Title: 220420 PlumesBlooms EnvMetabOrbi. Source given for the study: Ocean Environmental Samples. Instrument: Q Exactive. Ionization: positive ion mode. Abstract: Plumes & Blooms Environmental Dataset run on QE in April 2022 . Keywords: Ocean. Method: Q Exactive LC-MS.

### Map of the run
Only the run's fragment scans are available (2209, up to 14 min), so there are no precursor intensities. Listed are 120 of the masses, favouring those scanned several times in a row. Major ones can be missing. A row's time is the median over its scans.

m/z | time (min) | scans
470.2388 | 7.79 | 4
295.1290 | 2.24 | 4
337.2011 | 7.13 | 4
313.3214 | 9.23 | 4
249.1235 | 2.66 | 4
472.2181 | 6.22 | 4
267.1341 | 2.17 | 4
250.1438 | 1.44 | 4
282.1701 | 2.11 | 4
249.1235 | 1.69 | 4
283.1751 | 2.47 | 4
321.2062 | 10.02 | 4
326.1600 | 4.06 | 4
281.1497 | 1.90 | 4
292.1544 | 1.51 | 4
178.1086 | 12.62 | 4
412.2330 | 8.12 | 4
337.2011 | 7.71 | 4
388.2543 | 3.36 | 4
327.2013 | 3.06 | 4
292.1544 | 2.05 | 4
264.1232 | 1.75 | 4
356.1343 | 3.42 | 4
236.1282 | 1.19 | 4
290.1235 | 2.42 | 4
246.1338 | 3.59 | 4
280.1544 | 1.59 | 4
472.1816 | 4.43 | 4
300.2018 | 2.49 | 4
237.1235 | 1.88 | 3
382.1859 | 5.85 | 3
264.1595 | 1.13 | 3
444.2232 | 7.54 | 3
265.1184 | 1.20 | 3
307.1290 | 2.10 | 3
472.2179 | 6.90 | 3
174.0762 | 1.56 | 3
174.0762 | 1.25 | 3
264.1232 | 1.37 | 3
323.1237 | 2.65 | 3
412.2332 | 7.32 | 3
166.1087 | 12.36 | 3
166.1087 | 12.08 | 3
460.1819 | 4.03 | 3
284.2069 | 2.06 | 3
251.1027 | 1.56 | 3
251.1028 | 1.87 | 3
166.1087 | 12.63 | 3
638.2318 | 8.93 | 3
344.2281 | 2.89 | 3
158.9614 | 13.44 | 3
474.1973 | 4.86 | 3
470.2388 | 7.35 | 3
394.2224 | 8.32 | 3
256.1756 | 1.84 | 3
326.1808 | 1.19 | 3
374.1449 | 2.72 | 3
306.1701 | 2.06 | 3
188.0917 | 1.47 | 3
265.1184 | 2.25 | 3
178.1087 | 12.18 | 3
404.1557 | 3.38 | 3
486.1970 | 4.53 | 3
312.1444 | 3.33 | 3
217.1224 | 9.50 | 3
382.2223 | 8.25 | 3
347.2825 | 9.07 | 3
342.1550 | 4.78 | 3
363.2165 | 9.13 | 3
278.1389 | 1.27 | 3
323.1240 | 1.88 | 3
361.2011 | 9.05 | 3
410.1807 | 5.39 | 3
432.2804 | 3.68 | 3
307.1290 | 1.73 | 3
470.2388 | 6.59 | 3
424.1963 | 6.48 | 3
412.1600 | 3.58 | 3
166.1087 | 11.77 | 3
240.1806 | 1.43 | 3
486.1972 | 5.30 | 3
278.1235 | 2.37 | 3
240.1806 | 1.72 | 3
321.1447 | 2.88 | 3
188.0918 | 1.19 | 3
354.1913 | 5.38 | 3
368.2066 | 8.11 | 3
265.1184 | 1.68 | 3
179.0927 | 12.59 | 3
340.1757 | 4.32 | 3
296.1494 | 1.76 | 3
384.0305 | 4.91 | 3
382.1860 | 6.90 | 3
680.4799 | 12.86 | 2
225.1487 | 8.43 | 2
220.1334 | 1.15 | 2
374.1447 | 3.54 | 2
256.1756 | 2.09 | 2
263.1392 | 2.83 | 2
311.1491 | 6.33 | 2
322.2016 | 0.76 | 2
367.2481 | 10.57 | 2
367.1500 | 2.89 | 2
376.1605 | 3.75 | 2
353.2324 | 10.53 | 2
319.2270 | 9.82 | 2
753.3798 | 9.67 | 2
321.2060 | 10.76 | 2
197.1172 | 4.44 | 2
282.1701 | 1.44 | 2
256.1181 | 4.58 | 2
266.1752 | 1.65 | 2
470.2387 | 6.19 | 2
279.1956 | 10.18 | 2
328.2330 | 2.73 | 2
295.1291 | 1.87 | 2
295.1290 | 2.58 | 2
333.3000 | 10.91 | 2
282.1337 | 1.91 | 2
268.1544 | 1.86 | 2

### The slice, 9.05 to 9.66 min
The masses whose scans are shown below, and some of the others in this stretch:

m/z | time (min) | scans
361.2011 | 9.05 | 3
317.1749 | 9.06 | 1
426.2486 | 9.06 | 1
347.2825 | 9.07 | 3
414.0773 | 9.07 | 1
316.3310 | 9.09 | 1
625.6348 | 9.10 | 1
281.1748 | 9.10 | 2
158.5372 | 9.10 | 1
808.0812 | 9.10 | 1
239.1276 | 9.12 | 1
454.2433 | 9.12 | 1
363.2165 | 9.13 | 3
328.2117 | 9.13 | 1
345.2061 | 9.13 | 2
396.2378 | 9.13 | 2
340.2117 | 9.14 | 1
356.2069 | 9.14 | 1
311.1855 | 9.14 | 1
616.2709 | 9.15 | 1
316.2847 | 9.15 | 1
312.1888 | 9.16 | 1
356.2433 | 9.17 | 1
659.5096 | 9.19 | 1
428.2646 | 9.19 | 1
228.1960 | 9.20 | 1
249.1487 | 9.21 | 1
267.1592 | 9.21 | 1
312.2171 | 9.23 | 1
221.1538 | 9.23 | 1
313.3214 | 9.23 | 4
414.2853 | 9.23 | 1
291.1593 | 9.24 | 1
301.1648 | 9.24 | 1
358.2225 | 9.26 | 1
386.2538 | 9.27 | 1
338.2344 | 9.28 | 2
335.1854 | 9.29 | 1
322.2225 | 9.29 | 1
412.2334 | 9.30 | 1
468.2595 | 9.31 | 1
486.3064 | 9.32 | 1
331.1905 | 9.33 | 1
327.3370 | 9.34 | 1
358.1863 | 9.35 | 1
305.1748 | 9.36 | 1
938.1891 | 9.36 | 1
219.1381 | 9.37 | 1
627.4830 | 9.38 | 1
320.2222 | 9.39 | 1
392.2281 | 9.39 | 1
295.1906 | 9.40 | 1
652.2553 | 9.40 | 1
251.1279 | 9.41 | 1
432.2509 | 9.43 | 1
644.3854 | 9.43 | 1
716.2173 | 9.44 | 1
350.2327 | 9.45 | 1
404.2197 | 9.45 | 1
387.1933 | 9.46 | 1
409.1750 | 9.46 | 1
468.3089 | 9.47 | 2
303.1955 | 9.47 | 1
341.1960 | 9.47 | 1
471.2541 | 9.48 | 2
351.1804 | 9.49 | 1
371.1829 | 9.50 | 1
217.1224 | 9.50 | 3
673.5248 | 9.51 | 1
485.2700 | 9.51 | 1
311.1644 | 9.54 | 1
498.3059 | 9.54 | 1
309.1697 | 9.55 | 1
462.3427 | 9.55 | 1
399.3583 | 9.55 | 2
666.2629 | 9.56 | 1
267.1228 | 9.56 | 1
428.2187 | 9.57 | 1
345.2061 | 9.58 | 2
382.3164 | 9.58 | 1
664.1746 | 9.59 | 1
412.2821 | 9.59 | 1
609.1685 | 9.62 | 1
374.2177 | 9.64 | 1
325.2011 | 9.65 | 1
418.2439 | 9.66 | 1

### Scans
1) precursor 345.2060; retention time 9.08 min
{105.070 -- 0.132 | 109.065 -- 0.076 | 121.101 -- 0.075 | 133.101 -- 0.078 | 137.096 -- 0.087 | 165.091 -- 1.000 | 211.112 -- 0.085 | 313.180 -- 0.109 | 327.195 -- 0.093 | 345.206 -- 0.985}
Composition C21H29O4+; not identified further.
Fragment ions:
  105.070: C8H9+
  109.065: C7H9O+
  121.101: C9H13+
  133.101: C10H13+
  137.096: C9H13O+
  165.091: C10H13O2+
  211.112: C15H15O+
  313.180: C20H25O3+
  327.195: C21H27O3+
  345.206: C21H29O4+ precursor

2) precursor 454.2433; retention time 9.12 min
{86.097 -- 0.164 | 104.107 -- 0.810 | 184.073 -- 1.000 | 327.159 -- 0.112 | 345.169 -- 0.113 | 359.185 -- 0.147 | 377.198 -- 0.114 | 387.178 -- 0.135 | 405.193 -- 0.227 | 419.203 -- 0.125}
Ranked ion formulas (unconfirmed): C23H36NO8+, score 0.58. If C23H36NO8+: fragments: 359.185 C21H27O5+, 345.169 C20H25O5+, 327.159 C20H23O4+.

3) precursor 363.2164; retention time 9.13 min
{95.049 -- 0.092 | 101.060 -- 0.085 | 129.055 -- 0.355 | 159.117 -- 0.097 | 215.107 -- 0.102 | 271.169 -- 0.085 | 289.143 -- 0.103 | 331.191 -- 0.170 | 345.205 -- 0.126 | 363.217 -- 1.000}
C21H31O5+; most likely C21H30O5 as [M+H]+. No structure assigned.
Fragment ions:
  95.049: C6H7O+
  101.060: C5H9O2+
  129.055: C6H9O3+
  159.117: C12H15+
  215.107: C14H15O2+
  271.169: C18H23O2+
  289.143: C17H21O4+
  331.191: C20H27O4+
  363.217: C21H31O5+ precursor

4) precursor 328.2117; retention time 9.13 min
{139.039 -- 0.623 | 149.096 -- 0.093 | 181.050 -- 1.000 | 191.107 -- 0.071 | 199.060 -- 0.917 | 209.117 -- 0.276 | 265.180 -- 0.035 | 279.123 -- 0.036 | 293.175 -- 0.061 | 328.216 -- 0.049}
C17H30NO5+; most likely C17H26O5 as [M+NH4]+. No structure assigned.
Fragment ions:
  139.039: C7H7O3+
  149.096: C10H13O+
  199.060: C9H11O5+
  209.117: C12H17O3+
  293.175: C17H25O4+
  328.216: C17H30NO5+ precursor

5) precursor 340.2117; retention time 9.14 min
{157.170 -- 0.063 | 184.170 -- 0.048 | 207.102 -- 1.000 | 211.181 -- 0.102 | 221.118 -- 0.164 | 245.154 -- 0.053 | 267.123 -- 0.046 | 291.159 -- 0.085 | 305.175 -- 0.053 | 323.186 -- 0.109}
C18H30NO5+; most likely C18H26O5 as [M+NH4]+. No structure assigned.
Structure candidates for C18H26O5 [M+NH4]+, most likely first:
  C=CC1(C)CC(=O)C(CC(=O)OC)(CC(=O)OC)CC1C(=C)C: 0.05
  COC(=O)C(C)(C)c1ccc(CC(=O)OC(C)(C)C)cc1OC: 0.04
  COC12OOC3(C=C1C(=O)C(C)(C)C(=O)C2(C)C)CCCCC3: 0.03
  none of these: 0.88
Fragment ions:
  184.170: C11H22NO+
  207.102: C12H15O3+
  221.118: C13H17O3+
  245.154: C16H21O2+
  267.123: C14H19O5+
  291.159: C17H23O4+
  305.175: C18H25O4+
  323.186: C18H27O5+

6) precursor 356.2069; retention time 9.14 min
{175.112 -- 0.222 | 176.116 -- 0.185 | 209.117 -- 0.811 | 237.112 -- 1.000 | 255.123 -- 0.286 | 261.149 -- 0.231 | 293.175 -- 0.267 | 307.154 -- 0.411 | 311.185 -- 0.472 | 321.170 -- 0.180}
C18H30NO6+; most likely C18H26O6 as [M+NH4]+. No structure assigned.
Fragment ions:
  175.112: C12H15O+
  209.117: C12H17O3+
  237.112: C13H17O4+
  255.123: C13H19O5+
  261.149: C16H21O3+
  293.175: C17H25O4+
  307.154: C17H23O5+
  311.185: C17H27O5+
  321.170: C18H25O5+

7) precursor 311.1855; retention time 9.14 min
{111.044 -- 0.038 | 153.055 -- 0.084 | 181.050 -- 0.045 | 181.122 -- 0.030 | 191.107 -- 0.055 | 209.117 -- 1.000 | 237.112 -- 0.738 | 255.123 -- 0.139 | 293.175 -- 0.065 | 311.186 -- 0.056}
Appears at about the same time as scan 4, and the two masses fit one molecule, C17H26O5, as [M+NH4]+ there and [M+H]+ here. That would make the ion C17H27O5+.
Fragment ions:
  153.055: C8H9O3+
  181.050: C9H9O4+
  191.107: C12H15O2+
  209.117: C12H17O3+
  237.112: C13H17O4+
  255.123: C13H19O5+
  293.175: C17H25O4+
  311.186: C17H27O5+ precursor

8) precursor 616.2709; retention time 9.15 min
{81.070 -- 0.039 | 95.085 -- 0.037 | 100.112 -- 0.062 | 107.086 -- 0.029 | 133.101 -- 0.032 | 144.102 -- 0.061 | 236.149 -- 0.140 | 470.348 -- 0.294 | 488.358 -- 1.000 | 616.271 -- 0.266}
Small ions: 144.102 C7H14NO2+, 100.112 C6H14N+.

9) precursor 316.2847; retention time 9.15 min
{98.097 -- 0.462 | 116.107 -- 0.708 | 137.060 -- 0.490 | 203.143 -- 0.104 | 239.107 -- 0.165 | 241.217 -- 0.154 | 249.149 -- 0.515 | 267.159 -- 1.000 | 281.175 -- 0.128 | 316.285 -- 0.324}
C18H38NO3+; most likely C18H37NO3 as [M+H]+. No structure assigned.

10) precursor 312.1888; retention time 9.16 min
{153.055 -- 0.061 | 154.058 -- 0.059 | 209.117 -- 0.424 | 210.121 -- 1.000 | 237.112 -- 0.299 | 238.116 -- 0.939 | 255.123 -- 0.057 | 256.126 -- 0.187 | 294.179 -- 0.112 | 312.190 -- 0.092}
Tentative composition C17H27O5+. What was isolated is the M+1 isotope of that ion.

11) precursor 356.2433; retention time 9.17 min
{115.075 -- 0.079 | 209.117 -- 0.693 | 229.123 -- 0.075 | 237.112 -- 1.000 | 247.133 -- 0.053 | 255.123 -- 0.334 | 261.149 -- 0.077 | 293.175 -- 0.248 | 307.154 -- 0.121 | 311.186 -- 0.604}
Tentative composition C19H34NO5+.
Fragment ions:
  115.075: C6H11O2+
  209.117: C12H17O3+
  255.123: C13H19O5+
  261.149: C16H21O3+
  293.175: C17H25O4+
  311.186: C17H27O5+

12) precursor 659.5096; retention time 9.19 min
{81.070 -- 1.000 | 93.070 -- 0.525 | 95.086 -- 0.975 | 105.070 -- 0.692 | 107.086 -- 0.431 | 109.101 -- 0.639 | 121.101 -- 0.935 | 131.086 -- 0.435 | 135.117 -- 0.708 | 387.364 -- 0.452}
Tentative composition C37H71O9+. Another ion of the same compound would help confirm this.
Fragment ions:
  81.070: C6H9+
  93.070: C7H9+
  95.086: C7H11+
  105.070: C8H9+
  107.086: C8H11+
  109.101: C8H13+
  121.101: C9H13+
  131.086: C10H11+
  135.117: C10H15+

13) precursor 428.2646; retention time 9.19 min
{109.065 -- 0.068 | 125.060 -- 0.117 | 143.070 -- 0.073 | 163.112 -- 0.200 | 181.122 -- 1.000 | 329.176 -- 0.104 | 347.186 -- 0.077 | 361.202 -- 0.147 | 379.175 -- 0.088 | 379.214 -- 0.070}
C22H38NO7+; most likely C22H34O7 as [M+NH4]+. No structure assigned.
Fragment ions:
  109.065: C7H9O+
  125.060: C7H9O2+
  143.070: C7H11O3+
  163.112: C11H15O+
  181.122: C11H17O2+
  329.176: C20H25O4+
  347.186: C20H27O5+
  361.202: C21H29O5+

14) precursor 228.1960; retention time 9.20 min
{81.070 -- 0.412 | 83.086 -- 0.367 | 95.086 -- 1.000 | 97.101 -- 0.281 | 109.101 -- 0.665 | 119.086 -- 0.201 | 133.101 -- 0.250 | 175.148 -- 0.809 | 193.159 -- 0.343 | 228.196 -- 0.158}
Composition C13H26NO2+; not identified further. Likely class: Fatty Acyls.
Fragment ions:
  81.070: C6H9+
  83.086: C6H11+
  95.086: C7H11+
  97.101: C7H13+
  109.101: C8H13+
  119.086: C9H11+
  133.101: C10H13+
  175.148: C13H19+
  193.159: C13H21O+
  228.196: C13H26NO2+ precursor

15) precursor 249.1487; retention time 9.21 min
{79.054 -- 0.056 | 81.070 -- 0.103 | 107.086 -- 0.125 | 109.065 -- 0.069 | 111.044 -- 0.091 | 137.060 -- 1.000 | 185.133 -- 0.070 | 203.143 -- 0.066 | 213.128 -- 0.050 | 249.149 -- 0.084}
Composition C15H21O3+; not identified further.
Fragment ions:
  79.054: C6H7+
  81.070: C6H9+
  107.086: C8H11+
  109.065: C7H9O+
  111.044: C6H7O2+
  137.060: C8H9O2+
  185.133: C14H17+
  203.143: C14H19O+
  213.128: C15H17O+
  249.149: C15H21O3+ precursor

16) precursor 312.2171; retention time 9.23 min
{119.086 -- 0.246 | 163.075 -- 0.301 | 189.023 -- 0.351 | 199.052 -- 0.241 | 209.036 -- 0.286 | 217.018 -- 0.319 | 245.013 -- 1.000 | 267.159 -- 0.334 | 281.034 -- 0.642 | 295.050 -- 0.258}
C17H30NO4+; most likely C17H26O4 as [M+NH4]+. No structure assigned. Much of the strong signal is not assigned to this ion.

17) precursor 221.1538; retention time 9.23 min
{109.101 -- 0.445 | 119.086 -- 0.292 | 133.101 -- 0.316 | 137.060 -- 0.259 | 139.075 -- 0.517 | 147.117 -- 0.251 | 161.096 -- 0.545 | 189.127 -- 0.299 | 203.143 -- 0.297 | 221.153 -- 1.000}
Composition C14H21O2+; not identified further.
Fragment ions:
  109.101: C8H13+
  119.086: C9H11+
  133.101: C10H13+
  137.060: C8H9O2+
  139.075: C8H11O2+
  147.117: C11H15+
  161.096: C11H13O+
  189.127: C13H17O+
  203.143: C14H19O+
  221.153: C14H21O2+ precursor

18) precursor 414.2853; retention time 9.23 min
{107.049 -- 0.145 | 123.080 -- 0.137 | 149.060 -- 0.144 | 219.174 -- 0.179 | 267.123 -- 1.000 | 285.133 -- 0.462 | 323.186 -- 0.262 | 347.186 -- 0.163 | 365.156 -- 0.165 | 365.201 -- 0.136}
Composition C22H40NO6+; not identified further. A better scan would help confirm this. Much of the strong signal is not assigned to this ion.

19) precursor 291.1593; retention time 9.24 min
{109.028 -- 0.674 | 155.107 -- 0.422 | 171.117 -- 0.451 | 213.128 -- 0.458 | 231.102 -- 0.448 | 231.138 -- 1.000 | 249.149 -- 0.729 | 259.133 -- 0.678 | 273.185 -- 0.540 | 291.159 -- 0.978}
Composition C17H23O4+; not identified further.
Fragment ions:
  109.028: C6H5O2+
  155.107: C9H15O2+
  171.117: C13H15+
  213.128: C15H17O+
  231.102: C14H15O3+
  231.138: C15H19O2+
  249.149: C15H21O3+
  259.133: C16H19O3+
  291.159: C17H23O4+ precursor

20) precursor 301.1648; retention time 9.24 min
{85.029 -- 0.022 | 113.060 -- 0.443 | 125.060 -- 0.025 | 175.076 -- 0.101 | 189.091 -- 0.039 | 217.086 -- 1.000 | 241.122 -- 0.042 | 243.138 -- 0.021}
Tentative composition C15H25O6+. A better scan would help confirm this.
Fragment ions:
  113.060: C6H9O2+
  217.086: C13H13O3+

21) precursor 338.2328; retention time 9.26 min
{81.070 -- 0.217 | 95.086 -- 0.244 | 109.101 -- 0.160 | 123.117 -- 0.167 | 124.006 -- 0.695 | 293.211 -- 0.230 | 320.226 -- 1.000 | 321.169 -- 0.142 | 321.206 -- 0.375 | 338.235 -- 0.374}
Composition C19H32NO4+; not identified further. A better scan would help confirm this.

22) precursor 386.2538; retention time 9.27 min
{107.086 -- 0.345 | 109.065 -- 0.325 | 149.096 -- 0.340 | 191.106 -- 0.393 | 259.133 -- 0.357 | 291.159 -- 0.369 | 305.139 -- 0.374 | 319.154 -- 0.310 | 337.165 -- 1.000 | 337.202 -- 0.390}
C20H36NO6+; most likely C20H32O6 as [M+NH4]+. No structure assigned.
Fragment ions:
  107.086: C8H11+
  109.065: C7H9O+
  149.096: C10H13O+
  191.106: C12H15O2+
  291.159: C17H23O4+
  337.202: C19H29O5+

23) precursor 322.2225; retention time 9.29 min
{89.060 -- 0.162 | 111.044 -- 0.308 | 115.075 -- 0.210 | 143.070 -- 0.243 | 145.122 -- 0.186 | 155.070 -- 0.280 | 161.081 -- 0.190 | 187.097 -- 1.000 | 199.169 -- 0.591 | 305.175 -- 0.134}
C15H32NO6+; most likely C15H28O6 as [M+NH4]+. No structure assigned.
Fragment ions:
  89.060: C4H9O2+
  111.044: C6H7O2+
  115.075: C6H11O2+
  143.070: C7H11O3+
  145.122: C8H17O2+
  155.070: C8H11O3+
  161.081: C7H13O4+
  199.169: C12H23O2+

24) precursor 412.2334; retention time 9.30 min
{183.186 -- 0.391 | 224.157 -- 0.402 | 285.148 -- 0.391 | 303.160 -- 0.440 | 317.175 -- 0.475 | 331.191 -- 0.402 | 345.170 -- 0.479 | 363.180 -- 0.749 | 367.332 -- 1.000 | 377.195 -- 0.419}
C21H34NO7+; most likely C21H30O7 as [M+NH4]+. No structure assigned. A better scan would help confirm this.
Fragment ions:
  224.157: C17H20+•
  285.148: C18H21O3+
  303.160: C18H23O4+
  317.175: C19H25O4+
  331.191: C20H27O4+
  345.170: C20H25O5+
  363.180: C20H27O6+

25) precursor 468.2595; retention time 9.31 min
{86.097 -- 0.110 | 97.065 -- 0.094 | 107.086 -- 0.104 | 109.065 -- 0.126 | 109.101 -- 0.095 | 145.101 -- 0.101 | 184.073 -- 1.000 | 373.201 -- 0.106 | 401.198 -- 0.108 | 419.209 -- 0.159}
Ranked ion formulas (unconfirmed): C24H38NO8+, score 0.75. If C24H38NO8+: assigned ions: 373.201 C22H29O5+, 145.101 C11H13+, 109.101 C8H13+, 109.065 C7H9O+, 107.086 C8H11+, 97.065 C6H9O+.

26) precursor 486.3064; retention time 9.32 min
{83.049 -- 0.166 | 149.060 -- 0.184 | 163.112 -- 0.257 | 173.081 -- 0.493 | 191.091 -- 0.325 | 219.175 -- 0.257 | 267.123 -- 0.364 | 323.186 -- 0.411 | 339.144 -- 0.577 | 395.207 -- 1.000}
C25H44NO8+; most likely C25H40O8 as [M+NH4]+. No structure assigned.
Fragment ions:
  83.049: C5H7O+
  149.060: C9H9O2+
  163.112: C11H15O+
  173.081: C8H13O4+
  191.091: C8H15O5+
  219.175: C15H23O+
  267.123: C14H19O5+
  323.186: C18H27O5+

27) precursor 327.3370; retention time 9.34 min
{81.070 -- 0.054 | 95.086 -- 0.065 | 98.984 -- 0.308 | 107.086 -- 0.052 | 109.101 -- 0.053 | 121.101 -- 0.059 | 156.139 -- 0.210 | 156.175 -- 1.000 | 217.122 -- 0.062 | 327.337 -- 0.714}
Tentative composition C20H43N2O+. A better scan would help confirm this.
Fragment ions:
  81.070: C6H9+
  95.086: C7H11+
  107.086: C8H11+
  109.101: C8H13+
  121.101: C9H13+
  156.139: C9H18NO+
  156.175: C10H22N+
  327.337: C20H43N2O+ precursor

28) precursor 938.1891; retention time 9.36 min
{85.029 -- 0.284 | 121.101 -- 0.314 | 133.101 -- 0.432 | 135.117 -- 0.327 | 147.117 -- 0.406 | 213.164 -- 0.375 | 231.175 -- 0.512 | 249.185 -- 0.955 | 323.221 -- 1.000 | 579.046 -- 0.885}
Small ions: 147.117 C11H15+, 135.117 C10H15+, 133.101 C10H13+, 121.101 C9H13+, 85.029 C4H5O2+.

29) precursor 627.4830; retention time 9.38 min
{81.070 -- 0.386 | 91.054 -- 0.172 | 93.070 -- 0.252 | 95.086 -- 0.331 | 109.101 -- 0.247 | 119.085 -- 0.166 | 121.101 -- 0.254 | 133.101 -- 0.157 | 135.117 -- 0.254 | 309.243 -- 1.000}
C36H67O8+; most likely C36H66O8 as [M+H]+. No structure assigned.
Fragment ions:
  81.070: C6H9+
  91.054: C7H7+
  93.070: C7H9+
  95.086: C7H11+
  109.101: C8H13+
  119.085: C9H11+
  121.101: C9H13+
  133.101: C10H13+
  135.117: C10H15+
  309.243: C19H33O3+

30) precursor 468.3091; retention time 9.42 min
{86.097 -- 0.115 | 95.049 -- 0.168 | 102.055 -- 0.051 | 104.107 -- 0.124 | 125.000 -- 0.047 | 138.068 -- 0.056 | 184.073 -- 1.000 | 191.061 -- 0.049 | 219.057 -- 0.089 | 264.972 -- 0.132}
Fragments are those of a lysophosphatidylcholine. Mass fits LPC 14:0, C22H46NO7P, as [M+H]+. The spectrum gives chain length, not branching or attachment site.
Fragment ions:
  86.097: C5H12N+
  95.049: C6H7O+
  102.055: C4H8NO2+
  104.107: C5H14NO+
  125.000: C2H6O4P+
  184.073: C5H15NO4P+

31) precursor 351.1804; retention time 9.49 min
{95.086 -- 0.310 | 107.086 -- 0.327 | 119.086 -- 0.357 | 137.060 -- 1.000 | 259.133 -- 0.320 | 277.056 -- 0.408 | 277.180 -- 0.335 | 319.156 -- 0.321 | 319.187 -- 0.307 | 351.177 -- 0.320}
Tentative composition C19H27O6+.
Fragment ions:
  95.086: C7H11+
  107.086: C8H11+
  119.086: C9H11+
  137.060: C8H9O2+
  259.133: C16H19O3+
  277.180: C17H25O3+
  351.177: C19H27O6+ precursor

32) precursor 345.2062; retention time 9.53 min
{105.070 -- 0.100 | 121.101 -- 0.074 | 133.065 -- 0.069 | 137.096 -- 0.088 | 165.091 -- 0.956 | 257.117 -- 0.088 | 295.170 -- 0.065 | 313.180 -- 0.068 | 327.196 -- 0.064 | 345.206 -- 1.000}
Composition C21H29O4+; not identified further.
Fragment ions:
  105.070: C8H9+
  121.101: C9H13+
  133.065: C9H9O+
  137.096: C9H13O+
  165.091: C10H13O2+
  257.117: C16H17O3+
  295.170: C20H23O2+
  313.180: C20H25O3+
  327.196: C21H27O3+
  345.206: C21H29O4+ precursor

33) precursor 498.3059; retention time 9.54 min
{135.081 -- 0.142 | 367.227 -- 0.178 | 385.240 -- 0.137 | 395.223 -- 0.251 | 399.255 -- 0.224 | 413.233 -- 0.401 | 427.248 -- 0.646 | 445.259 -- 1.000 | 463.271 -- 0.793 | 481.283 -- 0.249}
C26H44NO8+; most likely C26H40O8 as [M+NH4]+. No structure assigned.
Fragment ions:
  135.081: C9H11O+
  367.227: C24H31O3+
  395.223: C25H31O4+
  413.233: C25H33O5+
  427.248: C26H35O5+
  445.259: C26H37O6+
  463.271: C26H39O7+

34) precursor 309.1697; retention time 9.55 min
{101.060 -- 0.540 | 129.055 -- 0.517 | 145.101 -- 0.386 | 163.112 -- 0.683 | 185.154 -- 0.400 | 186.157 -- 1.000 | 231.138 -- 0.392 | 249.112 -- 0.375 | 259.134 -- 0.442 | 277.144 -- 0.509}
Composition C17H25O5+; not identified further.
Fragment ions:
  101.060: C5H9O2+
  129.055: C6H9O3+
  145.101: C11H13+
  163.112: C11H15O+
  185.154: C11H21O2+
  231.138: C15H19O2+
  249.112: C14H17O4+
  259.134: C16H19O3+
  277.144: C16H21O4+

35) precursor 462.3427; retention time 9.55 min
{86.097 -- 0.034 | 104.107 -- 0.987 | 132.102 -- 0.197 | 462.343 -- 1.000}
Composition C24H48NO7+; not identified further.
Fragment ions:
  104.107: C5H14NO+
  132.102: C6H14NO2+
  462.343: C24H48NO7+ precursor

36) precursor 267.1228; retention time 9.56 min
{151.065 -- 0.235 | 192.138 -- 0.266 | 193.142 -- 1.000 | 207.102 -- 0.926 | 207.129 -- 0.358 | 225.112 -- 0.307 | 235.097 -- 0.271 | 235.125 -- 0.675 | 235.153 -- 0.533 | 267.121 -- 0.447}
Mass differences fit CH4O to 235.097, C2H2O to 225.112, C2H4O2 to 207.102.

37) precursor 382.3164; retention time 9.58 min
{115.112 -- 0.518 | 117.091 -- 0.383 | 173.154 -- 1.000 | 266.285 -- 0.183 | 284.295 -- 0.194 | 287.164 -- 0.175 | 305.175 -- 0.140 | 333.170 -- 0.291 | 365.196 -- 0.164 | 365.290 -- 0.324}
C19H44NO6+; most likely C19H40O6 as [M+NH4]+. No structure assigned. Likely class: Organooxygen compounds.
Fragment ions:
  115.112: C7H15O+
  117.091: C6H13O2+
  173.154: C10H21O2+
  266.285: C18H36N+
  284.295: C18H38NO+
  365.290: C19H41O6+

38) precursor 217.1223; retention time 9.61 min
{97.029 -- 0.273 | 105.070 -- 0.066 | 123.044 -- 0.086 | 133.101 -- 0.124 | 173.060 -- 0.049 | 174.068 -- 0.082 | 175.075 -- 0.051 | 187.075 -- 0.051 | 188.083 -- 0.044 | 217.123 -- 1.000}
Composition C14H17O2+; not identified further.
Fragment ions:
  97.029: C5H5O2+
  105.070: C8H9+
  123.044: C7H7O2+
  133.101: C10H13+
  173.060: C11H9O2+
  174.068: C11H10O2+•
  175.075: C11H11O2+
  187.075: C12H11O2+
  188.083: C12H12O2+•
  217.123: C14H17O2+ precursor

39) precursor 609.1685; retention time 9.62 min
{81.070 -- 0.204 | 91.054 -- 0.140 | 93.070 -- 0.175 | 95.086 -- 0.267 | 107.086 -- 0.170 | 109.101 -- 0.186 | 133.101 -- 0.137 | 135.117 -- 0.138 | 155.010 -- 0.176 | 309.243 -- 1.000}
Small ions: 135.117 C10H15+, 133.101 C10H13+, 109.101 C8H13+, 107.086 C8H11+, 95.086 C7H11+, 93.070 C7H9+, 91.054 C7H7+, 81.070 C6H9+.

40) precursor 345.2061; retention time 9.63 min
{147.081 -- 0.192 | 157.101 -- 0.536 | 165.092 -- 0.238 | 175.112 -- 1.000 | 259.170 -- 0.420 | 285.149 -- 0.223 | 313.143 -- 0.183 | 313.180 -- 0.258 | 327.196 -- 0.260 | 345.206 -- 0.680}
Composition C21H29O4+; not identified further.
Fragment ions:
  147.081: C10H11O+
  157.101: C12H13+
  165.092: C10H13O2+
  175.112: C12H15O+
  259.170: C17H23O2+
  285.149: C18H21O3+
  313.180: C20H25O3+
  327.196: C21H27O3+
  345.206: C21H29O4+ precursor

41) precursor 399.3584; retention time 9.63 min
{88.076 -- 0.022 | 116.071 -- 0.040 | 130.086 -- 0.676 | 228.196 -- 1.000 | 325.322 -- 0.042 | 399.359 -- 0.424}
C23H47N2O3+; most likely C23H46N2O3 as [M+H]+. No structure assigned. Likely class: Carboxylic acids and derivatives.
Fragment ions:
  130.086: C6H12NO2+
  228.196: C13H26NO2+
  325.322: C20H41N2O+
  399.359: C23H47N2O3+ precursor

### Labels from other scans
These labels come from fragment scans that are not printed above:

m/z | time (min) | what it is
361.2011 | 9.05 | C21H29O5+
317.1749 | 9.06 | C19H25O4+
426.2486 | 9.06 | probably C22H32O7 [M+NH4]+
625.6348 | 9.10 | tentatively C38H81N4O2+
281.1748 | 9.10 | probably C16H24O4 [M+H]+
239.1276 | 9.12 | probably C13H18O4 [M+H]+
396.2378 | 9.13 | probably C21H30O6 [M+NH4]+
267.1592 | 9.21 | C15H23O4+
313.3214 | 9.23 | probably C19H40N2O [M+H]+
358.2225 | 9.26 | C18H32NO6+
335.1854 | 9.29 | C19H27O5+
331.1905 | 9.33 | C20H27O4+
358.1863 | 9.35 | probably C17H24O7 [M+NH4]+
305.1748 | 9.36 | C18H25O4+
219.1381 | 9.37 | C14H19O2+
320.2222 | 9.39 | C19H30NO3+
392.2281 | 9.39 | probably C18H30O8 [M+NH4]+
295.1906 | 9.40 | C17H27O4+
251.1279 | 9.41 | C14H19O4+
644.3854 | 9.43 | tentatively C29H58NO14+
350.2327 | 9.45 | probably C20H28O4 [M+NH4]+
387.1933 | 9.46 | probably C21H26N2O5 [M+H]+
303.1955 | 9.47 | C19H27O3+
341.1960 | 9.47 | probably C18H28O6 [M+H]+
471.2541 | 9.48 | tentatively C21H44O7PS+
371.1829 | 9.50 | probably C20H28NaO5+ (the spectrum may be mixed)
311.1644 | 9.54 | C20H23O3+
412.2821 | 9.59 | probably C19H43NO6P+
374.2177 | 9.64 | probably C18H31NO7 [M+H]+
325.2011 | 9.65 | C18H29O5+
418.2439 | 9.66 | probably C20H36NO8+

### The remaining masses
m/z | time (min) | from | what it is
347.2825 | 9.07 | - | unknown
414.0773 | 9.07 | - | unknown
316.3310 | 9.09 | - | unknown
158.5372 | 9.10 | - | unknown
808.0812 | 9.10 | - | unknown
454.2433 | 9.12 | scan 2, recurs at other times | unknown (perhaps background, or a peak's tail)
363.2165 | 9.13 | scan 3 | probably C21H30O5 [M+H]+
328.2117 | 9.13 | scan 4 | probably C17H26O5 [M+NH4]+
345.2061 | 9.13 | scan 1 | C21H29O4+
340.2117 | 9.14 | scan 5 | probably C18H26O5 [M+NH4]+
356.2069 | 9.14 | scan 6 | probably C18H26O6 [M+NH4]+
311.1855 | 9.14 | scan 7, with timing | probably [M+H]+ of the molecule that gives 328.2117 (C17H26O5)
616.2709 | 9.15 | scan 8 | unknown
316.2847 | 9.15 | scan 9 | probably C18H37NO3 [M+H]+
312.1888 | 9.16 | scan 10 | perhaps an isotope peak of C17H27O5+
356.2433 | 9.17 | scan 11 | tentatively C19H34NO5+
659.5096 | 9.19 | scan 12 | tentatively C37H71O9+
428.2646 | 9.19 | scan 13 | probably C22H34O7 [M+NH4]+
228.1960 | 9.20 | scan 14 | C13H26NO2+
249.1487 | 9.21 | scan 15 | C15H21O3+
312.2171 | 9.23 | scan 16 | probably C17H26O4 [M+NH4]+ (the spectrum may be mixed)
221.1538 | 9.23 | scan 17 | C14H21O2+
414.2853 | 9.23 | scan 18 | probably C22H40NO6+ (the spectrum may be mixed)
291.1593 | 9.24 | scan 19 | C17H23O4+
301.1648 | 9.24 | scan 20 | tentatively C15H25O6+
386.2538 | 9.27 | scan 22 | probably C20H32O6 [M+NH4]+
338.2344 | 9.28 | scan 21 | probably C19H32NO4+
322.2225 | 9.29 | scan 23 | probably C15H28O6 [M+NH4]+
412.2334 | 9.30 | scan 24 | probably C21H30O7 [M+NH4]+
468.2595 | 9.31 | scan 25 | unknown
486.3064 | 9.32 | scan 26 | probably C25H40O8 [M+NH4]+
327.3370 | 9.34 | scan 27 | tentatively C20H43N2O+
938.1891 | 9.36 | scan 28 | unknown
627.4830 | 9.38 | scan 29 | probably C36H66O8 [M+H]+
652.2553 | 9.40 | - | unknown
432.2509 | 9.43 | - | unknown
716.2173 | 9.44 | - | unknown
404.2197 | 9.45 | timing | probably [M+NH4]+ of the molecule that gives 387.1933 (C21H26N2O5)
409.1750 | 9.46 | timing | probably [M+Na]+ of the molecule that gives 387.1933 (C21H26N2O5)
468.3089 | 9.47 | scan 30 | LPC 14:0, C22H46NO7P [M+H]+
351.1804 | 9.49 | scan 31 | tentatively C19H27O6+
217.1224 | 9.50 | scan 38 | C14H17O2+
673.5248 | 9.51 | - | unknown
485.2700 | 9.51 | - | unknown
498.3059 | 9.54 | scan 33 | probably C26H40O8 [M+NH4]+
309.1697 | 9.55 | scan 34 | C17H25O5+
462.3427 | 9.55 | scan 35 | C24H48NO7+
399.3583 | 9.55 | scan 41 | probably C23H46N2O3 [M+H]+
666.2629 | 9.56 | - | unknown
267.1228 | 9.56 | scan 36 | unknown
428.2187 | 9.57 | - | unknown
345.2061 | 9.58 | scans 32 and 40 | C21H29O4+
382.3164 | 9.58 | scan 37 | probably C19H40O6 [M+NH4]+
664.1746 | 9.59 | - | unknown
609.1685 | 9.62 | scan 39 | unknown

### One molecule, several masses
- At 9.13 min, 2 masses probably come from one molecule, C17H26O5: 328.2117 [M+NH4]+ and 311.1855 [M+H]+.
- At 9.46 min, 3 masses probably come from one molecule, C21H26N2O5: 387.1933 [M+H]+, 409.1750 [M+Na]+ and 404.2197 [M+NH4]+.